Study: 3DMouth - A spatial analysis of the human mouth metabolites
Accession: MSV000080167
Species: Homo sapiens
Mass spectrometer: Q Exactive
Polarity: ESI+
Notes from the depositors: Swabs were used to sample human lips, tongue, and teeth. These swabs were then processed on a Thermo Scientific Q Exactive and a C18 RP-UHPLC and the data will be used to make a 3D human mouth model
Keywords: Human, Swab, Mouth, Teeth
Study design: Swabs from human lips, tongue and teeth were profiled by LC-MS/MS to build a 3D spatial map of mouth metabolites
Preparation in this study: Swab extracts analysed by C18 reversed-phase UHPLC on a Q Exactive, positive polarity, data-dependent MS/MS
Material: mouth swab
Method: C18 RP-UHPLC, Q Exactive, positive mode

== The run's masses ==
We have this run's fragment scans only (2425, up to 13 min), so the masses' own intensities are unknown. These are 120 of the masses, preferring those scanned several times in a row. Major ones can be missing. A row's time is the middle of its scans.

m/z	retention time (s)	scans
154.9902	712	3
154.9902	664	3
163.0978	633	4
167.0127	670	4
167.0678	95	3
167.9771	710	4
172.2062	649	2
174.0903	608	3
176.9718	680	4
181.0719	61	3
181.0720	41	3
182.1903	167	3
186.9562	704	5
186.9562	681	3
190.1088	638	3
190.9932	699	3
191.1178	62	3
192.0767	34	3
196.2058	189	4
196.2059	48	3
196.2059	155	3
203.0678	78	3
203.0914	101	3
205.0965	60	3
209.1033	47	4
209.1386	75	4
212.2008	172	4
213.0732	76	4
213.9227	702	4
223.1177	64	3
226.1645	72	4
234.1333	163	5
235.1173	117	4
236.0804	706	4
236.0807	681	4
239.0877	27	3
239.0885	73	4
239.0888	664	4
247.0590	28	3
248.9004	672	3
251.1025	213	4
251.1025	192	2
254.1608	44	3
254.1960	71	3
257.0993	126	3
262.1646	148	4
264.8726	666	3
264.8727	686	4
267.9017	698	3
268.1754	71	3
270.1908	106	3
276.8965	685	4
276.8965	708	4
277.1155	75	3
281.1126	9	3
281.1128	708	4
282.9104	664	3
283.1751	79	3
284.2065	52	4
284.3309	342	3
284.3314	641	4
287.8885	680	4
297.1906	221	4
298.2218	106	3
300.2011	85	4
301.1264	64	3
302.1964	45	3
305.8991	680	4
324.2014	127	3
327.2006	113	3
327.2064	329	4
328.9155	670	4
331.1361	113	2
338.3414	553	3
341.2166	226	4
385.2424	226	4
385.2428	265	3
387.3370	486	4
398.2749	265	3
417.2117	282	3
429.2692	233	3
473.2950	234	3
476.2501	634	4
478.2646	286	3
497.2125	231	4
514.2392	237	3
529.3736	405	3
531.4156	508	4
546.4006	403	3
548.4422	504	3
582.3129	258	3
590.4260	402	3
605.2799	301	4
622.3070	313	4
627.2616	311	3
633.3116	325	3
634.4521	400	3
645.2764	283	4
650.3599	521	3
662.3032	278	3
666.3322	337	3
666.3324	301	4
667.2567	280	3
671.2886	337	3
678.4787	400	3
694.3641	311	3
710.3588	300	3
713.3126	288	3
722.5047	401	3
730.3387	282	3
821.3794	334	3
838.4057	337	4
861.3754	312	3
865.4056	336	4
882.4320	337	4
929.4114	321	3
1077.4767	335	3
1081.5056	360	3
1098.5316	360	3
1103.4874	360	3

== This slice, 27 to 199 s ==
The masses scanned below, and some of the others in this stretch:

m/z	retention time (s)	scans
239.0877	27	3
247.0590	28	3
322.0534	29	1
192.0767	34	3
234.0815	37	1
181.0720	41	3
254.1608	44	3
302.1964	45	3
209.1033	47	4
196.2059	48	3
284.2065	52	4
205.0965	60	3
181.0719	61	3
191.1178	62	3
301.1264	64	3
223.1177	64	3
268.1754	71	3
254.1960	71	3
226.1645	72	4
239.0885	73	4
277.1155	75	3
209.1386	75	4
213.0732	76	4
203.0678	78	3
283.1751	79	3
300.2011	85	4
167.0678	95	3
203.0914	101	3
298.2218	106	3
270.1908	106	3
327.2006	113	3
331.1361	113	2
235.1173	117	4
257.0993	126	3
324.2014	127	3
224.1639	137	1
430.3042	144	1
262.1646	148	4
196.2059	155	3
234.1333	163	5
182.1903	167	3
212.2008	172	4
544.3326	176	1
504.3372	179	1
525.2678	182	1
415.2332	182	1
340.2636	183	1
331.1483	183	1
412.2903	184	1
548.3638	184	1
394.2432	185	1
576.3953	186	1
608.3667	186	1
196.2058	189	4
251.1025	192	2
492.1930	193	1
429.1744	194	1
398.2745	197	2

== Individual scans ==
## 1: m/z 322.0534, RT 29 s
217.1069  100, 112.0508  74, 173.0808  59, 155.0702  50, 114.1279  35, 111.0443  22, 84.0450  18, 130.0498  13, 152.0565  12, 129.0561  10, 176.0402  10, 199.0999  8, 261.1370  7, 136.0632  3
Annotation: Ion formula probably C10H13KN5O5+.
Fragment ions:
  84.0450 = C4H6NO+
  111.0443 = C6H7O2+
  112.0508 = C4H6N3O+
  129.0561 = C6H9O3+ loss of C4H4KN5O2

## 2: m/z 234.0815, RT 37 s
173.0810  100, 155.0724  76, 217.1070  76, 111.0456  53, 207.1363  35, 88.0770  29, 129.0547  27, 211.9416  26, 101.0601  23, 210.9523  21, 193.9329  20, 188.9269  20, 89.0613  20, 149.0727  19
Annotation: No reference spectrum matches. Formula: undetermined. Fragments with one fitting formula: 89.0613 C4H9O2+, 88.0770 C4H10NO+. Often a marker: 89.0613 (polyethylene glycol unit); isomers are possible.

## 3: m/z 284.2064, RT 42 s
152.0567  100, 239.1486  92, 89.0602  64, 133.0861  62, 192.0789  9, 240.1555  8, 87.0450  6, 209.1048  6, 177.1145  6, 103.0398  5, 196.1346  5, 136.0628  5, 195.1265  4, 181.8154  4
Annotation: Ion formula probably C12H30NO6+.
Fragment ions:
  87.0450 = C4H7O2+
  89.0602 = C4H9O2+
  103.0398 = C4H7O3+
  152.0567 = C4H10NO5+
  196.1346 = C11H18NO2+
  239.1486 = C10H23O6+ loss of C2H7N

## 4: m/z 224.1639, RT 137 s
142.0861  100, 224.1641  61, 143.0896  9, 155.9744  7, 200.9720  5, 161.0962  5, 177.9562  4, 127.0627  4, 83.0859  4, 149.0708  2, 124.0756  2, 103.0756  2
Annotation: Likely formula C13H21NO2 ([M+H]+, ion C13H22NO2+).
Fragment ions:
  142.0861 = C7H12NO2+ loss of C6H10
  161.0962 = C11H13O+
  224.1641 = C13H22NO2+ (precursor)

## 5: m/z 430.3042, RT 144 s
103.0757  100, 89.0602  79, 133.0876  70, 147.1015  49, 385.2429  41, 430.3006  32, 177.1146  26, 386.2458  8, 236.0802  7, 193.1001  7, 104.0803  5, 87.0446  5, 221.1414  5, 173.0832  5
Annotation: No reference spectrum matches. Formula: undetermined. Fragments with one fitting formula: 89.0602 C4H9O2+, 87.0446 C4H7O2+. Often a marker: 89.0602 (polyethylene glycol unit); isomers are possible.

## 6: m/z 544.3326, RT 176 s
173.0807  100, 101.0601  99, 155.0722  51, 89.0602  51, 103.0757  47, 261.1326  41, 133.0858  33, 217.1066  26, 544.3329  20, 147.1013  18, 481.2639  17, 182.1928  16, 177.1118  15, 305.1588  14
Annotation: Tentatively CCOCCOCCOCCOCCOCCOCCOCCOCCOC(=O)CCCCC(=O)O or a related isomer (C24H46O12, [M+NH4]+).
Fragment ions:
  89.0602 = C4H9O2+
  101.0601 = C5H9O2+
  103.0757 = C5H11O2+
  147.1013 = C7H15O3+
  177.1118 = C8H17O4+
  182.1928 = C12H24N+
  217.1066 = C10H17O5+
  261.1326 = C12H21O6+
  481.2639 = C22H41O11+
  544.3329 = C24H50NO12+ (precursor)
Possible structures for C24H46O12 [M+NH4]+ (probability):
  CCOCCOCCOCCOCCOCCOCCOCCOCCOC(=O)CCCCC(=O)O, p=0.37
  other, p=0.63

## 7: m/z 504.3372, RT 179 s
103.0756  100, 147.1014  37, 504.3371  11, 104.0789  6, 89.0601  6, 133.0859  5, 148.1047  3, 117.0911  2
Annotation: [M+NH4]+ of C22H46O11; best candidate, uncertain: COCCOCCOCCOCCOCCOCCOCCOCCOCCOCCOC. Likely class: Organooxygen compounds.
Fragment ions:
  89.0601 = C4H9O2+
  103.0756 = C5H11O2+
  147.1014 = C7H15O3+
  504.3371 = C22H50NO11+ (precursor)
Possible structures for C22H46O11 [M+NH4]+ (probability):
  COCCOCCOCCOCCOCCOCCOCCOCCOCCOCCOC, p=0.61
  other, p=0.39

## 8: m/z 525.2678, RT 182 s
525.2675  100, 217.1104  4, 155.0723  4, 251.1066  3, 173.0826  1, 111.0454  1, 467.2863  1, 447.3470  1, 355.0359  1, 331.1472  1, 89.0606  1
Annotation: Elutes with scan 7, and the two masses fit one molecule, C22H46O11, as [M+NH4]+ there and [M+K]+ here. The ion is then C22H46KO11+.

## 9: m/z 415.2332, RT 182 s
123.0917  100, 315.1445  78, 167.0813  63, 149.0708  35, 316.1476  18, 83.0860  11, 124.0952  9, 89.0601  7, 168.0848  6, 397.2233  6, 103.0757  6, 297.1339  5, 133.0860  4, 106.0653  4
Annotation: Ion formula probably C22H31N4O4+.
Fragment ions:
  83.0860 = C6H11+
  103.0757 = C5H11O2+
  123.0917 = C7H11N2+
  149.0708 = C8H9N2O+
  167.0813 = C8H11N2O2+
  297.1339 = C16H17N4O2+ loss of C6H14O2
  315.1445 = C16H19N4O3+ loss of C6H12O
  397.2233 = C22H29N4O3+ loss of H2O

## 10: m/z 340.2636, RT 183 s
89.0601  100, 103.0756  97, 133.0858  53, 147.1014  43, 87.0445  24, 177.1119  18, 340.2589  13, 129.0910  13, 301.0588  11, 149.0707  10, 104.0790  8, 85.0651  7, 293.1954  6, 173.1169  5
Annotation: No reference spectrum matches. Formula: undetermined. Fragments with one fitting formula: 89.0601 C4H9O2+, 87.0445 C4H7O2+. Often a marker: 89.0601 (polyethylene glycol unit); isomers are possible.

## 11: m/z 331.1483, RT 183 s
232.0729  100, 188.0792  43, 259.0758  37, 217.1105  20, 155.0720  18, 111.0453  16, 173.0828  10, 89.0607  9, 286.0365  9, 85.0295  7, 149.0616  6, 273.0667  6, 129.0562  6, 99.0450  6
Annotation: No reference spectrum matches. Formula: undetermined. Fragments with one fitting formula: 89.0607 C4H9O2+, 85.0295 C4H5O2+.

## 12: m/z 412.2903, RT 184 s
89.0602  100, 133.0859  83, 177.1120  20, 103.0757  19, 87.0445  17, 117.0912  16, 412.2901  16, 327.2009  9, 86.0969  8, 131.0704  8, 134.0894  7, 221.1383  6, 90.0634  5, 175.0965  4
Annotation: Ion formula probably C19H42NO8+.
Fragment ions:
  87.0445 = C4H7O2+
  89.0602 = C4H9O2+
  103.0757 = C5H11O2+
  117.0912 = C6H13O2+
  131.0704 = C6H11O3+
  175.0965 = C8H15O4+
  177.1120 = C8H17O4+
  221.1383 = C10H21O5+ loss of C9H21NO3
  327.2009 = C14H31O8+ loss of C5H11N
  412.2901 = C19H42NO8+ (precursor)

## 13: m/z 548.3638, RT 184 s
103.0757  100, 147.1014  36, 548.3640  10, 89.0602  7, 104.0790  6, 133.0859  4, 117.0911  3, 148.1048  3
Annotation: [M+NH4]+ of C24H50O12; best candidate, uncertain: COCCOCCOCCOCCOCCOCCOCCOCCOCCOCCOCCOC. Likely class: Organooxygen compounds.
Fragment ions:
  89.0602 = C4H9O2+
  103.0757 = C5H11O2+
  147.1014 = C7H15O3+
  548.3640 = C24H54NO12+ (precursor)
Possible structures for C24H50O12 [M+NH4]+ (probability):
  COCCOCCOCCOCCOCCOCCOCCOCCOCCOCCOCCOC, p=0.56
  other, p=0.44

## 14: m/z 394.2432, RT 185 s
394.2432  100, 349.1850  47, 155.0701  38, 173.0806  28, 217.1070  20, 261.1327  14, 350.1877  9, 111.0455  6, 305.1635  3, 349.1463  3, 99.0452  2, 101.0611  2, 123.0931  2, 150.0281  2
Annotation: Ion formula probably C18H36NO8+. This scan alone may not settle the call.
Fragment ions:
  99.0452 = C5H7O2+
  111.0455 = C6H7O2+
  217.1070 = C10H17O5+ loss of C8H19NO3
  261.1327 = C12H21O6+ loss of C6H15NO2
  349.1850 = C16H29O8+ loss of C2H7N
  394.2432 = C18H36NO8+ (precursor)

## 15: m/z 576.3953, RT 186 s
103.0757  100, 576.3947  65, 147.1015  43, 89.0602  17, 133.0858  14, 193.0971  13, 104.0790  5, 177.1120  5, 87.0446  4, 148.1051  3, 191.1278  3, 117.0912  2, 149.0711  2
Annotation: Likely formula C26H54O12 ([M+NH4]+, ion C26H58NO12+). Likely class: Organooxygen compounds.
Fragment ions:
  89.0602 = C4H9O2+
  103.0757 = C5H11O2+
  147.1015 = C7H15O3+
  177.1120 = C8H17O4+
  576.3947 = C26H58NO12+ (precursor)
Possible structures for C26H54O12 [M+NH4]+ (probability):
  COCCOCCOCCOCCOCCOCCOCCOCCOCCOCCOCCOC(C)C, p=0.47
  CCCOCCOCCOCCOCCOCCOCCOCCOCCOCCOCCOCCOC, p=0.10
  CCOCCOCCOCCOCCOCCOCCOCCOCCOCCOCCOCCOCC, p=0.03
  other, p=0.40

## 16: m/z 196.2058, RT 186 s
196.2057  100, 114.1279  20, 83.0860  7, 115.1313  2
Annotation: [M+H]+ of C13H25N, probably N,N-Dicyclohexylmethylamine, CN(C1CCCCC1)C1CCCCC1.
Fragment ions:
  83.0860 = C6H11+ from *C1CCCCC1
  114.1279 = C7H16N+ from *N(C)C1CCCCC1
  196.2057 = C13H26N+ (precursor)
Possible structures for C13H25N [M+H]+ (probability):
  N,N-Dicyclohexylmethylamine, CN(C1CCCCC1)C1CCCCC1, p=0.88
  N-hept-6-enylcyclohexanamine, C=CCCCCCNC1CCCCC1, p=0.05
  other, p=0.07

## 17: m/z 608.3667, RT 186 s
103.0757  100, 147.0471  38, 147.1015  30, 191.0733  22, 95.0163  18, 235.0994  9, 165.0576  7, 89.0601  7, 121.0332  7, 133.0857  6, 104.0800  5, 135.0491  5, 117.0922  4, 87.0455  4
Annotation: Ion formula probably C26H58NO12S+.
Fragment ions:
  89.0601 = C4H9O2+
  95.0163 = C2H7O2S+
  103.0757 = C5H11O2+
  121.0332 = C4H9O2S+
  135.0491 = C5H11O2S+
  147.0471 = C6H11O2S+
  147.1015 = C7H15O3+
  165.0576 = C6H13O3S+
  191.0733 = C8H15O3S+

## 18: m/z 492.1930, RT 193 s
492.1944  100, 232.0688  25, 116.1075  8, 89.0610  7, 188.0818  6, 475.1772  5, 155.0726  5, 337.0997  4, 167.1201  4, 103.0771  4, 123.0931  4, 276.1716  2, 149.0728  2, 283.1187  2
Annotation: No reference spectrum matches. Formula candidates: C18H30N5O11+ 0.11. Fragments with one fitting formula: 167.1201 C9H15N2O+, 123.0931 C7H11N2+, 103.0771 C5H11O2+, 89.0610 C4H9O2+. Often a marker: 89.0610 (polyethylene glycol unit); isomers are possible.

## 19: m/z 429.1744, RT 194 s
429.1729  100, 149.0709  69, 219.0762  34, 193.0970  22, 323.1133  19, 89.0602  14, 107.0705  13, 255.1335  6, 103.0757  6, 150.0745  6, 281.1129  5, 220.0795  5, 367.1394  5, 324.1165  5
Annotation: Ion formula C18H30NaO10+; adduct and structure open. This ion alone may not settle the call.

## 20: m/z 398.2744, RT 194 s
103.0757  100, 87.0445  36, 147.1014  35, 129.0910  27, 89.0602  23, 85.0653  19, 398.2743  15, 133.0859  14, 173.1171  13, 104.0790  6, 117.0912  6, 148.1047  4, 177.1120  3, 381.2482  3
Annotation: [M+NH4]+ of C18H36O8; best candidate, uncertain: C=CCOCCOCCOCCOCCOCCOCCOCCOC.
Fragment ions:
  85.0653 = C5H9O+
  87.0445 = C4H7O2+
  89.0602 = C4H9O2+
  103.0757 = C5H11O2+
  117.0912 = C6H13O2+
  129.0910 = C7H13O2+
  147.1014 = C7H15O3+
  173.1171 = C9H17O3+
  398.2743 = C18H40NO8+ (precursor)
Possible structures for C18H36O8 [M+NH4]+ (probability):
  C=CCOCCOCCOCCOCCOCCOCCOCCOC, p=0.69
  other, p=0.31

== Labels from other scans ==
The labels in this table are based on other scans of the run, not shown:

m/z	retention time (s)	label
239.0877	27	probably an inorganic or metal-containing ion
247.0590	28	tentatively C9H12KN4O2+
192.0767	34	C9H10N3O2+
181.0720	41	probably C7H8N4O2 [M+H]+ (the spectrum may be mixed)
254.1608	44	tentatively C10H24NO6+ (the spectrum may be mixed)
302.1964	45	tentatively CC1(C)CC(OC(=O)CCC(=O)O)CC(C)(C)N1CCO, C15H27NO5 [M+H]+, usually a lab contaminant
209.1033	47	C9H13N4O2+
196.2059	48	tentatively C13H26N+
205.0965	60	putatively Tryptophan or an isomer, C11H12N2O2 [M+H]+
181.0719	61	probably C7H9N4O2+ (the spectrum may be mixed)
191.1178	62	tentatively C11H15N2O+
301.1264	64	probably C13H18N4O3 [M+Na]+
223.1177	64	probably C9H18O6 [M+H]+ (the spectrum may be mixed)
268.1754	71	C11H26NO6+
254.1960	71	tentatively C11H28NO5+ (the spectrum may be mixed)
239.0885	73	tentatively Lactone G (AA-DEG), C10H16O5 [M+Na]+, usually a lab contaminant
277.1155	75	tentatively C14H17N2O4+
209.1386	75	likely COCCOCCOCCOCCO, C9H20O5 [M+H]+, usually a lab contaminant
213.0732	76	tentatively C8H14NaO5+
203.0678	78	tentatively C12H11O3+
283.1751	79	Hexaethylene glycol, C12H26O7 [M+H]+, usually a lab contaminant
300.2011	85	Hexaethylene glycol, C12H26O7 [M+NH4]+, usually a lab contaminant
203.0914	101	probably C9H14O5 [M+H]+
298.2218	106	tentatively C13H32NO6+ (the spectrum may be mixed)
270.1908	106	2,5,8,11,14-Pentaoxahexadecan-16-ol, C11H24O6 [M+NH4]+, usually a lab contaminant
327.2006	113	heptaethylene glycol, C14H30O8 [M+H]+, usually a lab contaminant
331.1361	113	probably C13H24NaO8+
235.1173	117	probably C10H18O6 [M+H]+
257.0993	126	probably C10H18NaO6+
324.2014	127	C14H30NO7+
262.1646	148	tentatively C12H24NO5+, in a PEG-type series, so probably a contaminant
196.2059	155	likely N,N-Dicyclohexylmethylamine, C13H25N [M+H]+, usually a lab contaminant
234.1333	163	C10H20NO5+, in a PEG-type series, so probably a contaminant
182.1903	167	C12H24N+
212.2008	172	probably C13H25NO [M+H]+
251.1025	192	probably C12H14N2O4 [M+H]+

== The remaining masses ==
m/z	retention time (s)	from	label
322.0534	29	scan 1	tentatively C10H13KN5O5+
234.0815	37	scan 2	unknown
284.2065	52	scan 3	tentatively C12H30NO6+
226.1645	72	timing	probably [M+NH4]+ of the molecule that gives 209.1386 (likely COCCOCCOCCOCCO), usually a lab contaminant
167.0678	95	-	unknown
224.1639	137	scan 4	probably C13H21NO2 [M+H]+
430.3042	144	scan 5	unknown
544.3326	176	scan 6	tentatively CCOCCOCCOCCOCCOCCOCCOCCOCCOC(=O)CCCCC(=O)O or an isomer, C24H46O12 [M+NH4]+, usually a lab contaminant
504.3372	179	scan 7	tentatively COCCOCCOCCOCCOCCOCCOCCOCCOCCOCCOC, C22H46O11 [M+NH4]+, usually a lab contaminant
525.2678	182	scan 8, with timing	probably [M+K]+ of the molecule that gives 504.3372 (tentatively COCCOCCOCCOCCOCCOCCOCCOCCOCCOCCOC), usually a lab contaminant
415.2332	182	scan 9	tentatively C22H31N4O4+
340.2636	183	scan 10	unknown
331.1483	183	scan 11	unknown
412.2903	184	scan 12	tentatively C19H42NO8+
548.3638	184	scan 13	tentatively COCCOCCOCCOCCOCCOCCOCCOCCOCCOCCOCCOC, C24H50O12 [M+NH4]+, usually a lab contaminant
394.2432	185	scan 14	tentatively C18H36NO8+, in a PEG-type series, so probably a contaminant
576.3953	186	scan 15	probably C26H54O12 [M+NH4]+
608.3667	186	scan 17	tentatively C26H58NO12S+, in a PEG-type series, so probably a contaminant
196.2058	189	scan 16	likely N,N-Dicyclohexylmethylamine, C13H25N [M+H]+, usually a lab contaminant
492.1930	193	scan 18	unknown
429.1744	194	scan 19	probably C18H30NaO10+
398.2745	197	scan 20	tentatively C=CCOCCOCCOCCOCCOCCOCCOCCOC, C18H36O8 [M+NH4]+, usually a lab contaminant

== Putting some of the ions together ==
- At 75 s, 2 masses probably come from one molecule, likely COCCOCCOCCOCCO (C9H20O5), usually a lab contaminant: 209.1386 [M+H]+ and 226.1645 [M+NH4]+.
- At 179 s, 2 masses probably come from one molecule, tentatively COCCOCCOCCOCCOCCOCCOCCOCCOCCOCCOC (C22H46O11), usually a lab contaminant: 504.3372 [M+NH4]+ and 525.2678 [M+K]+.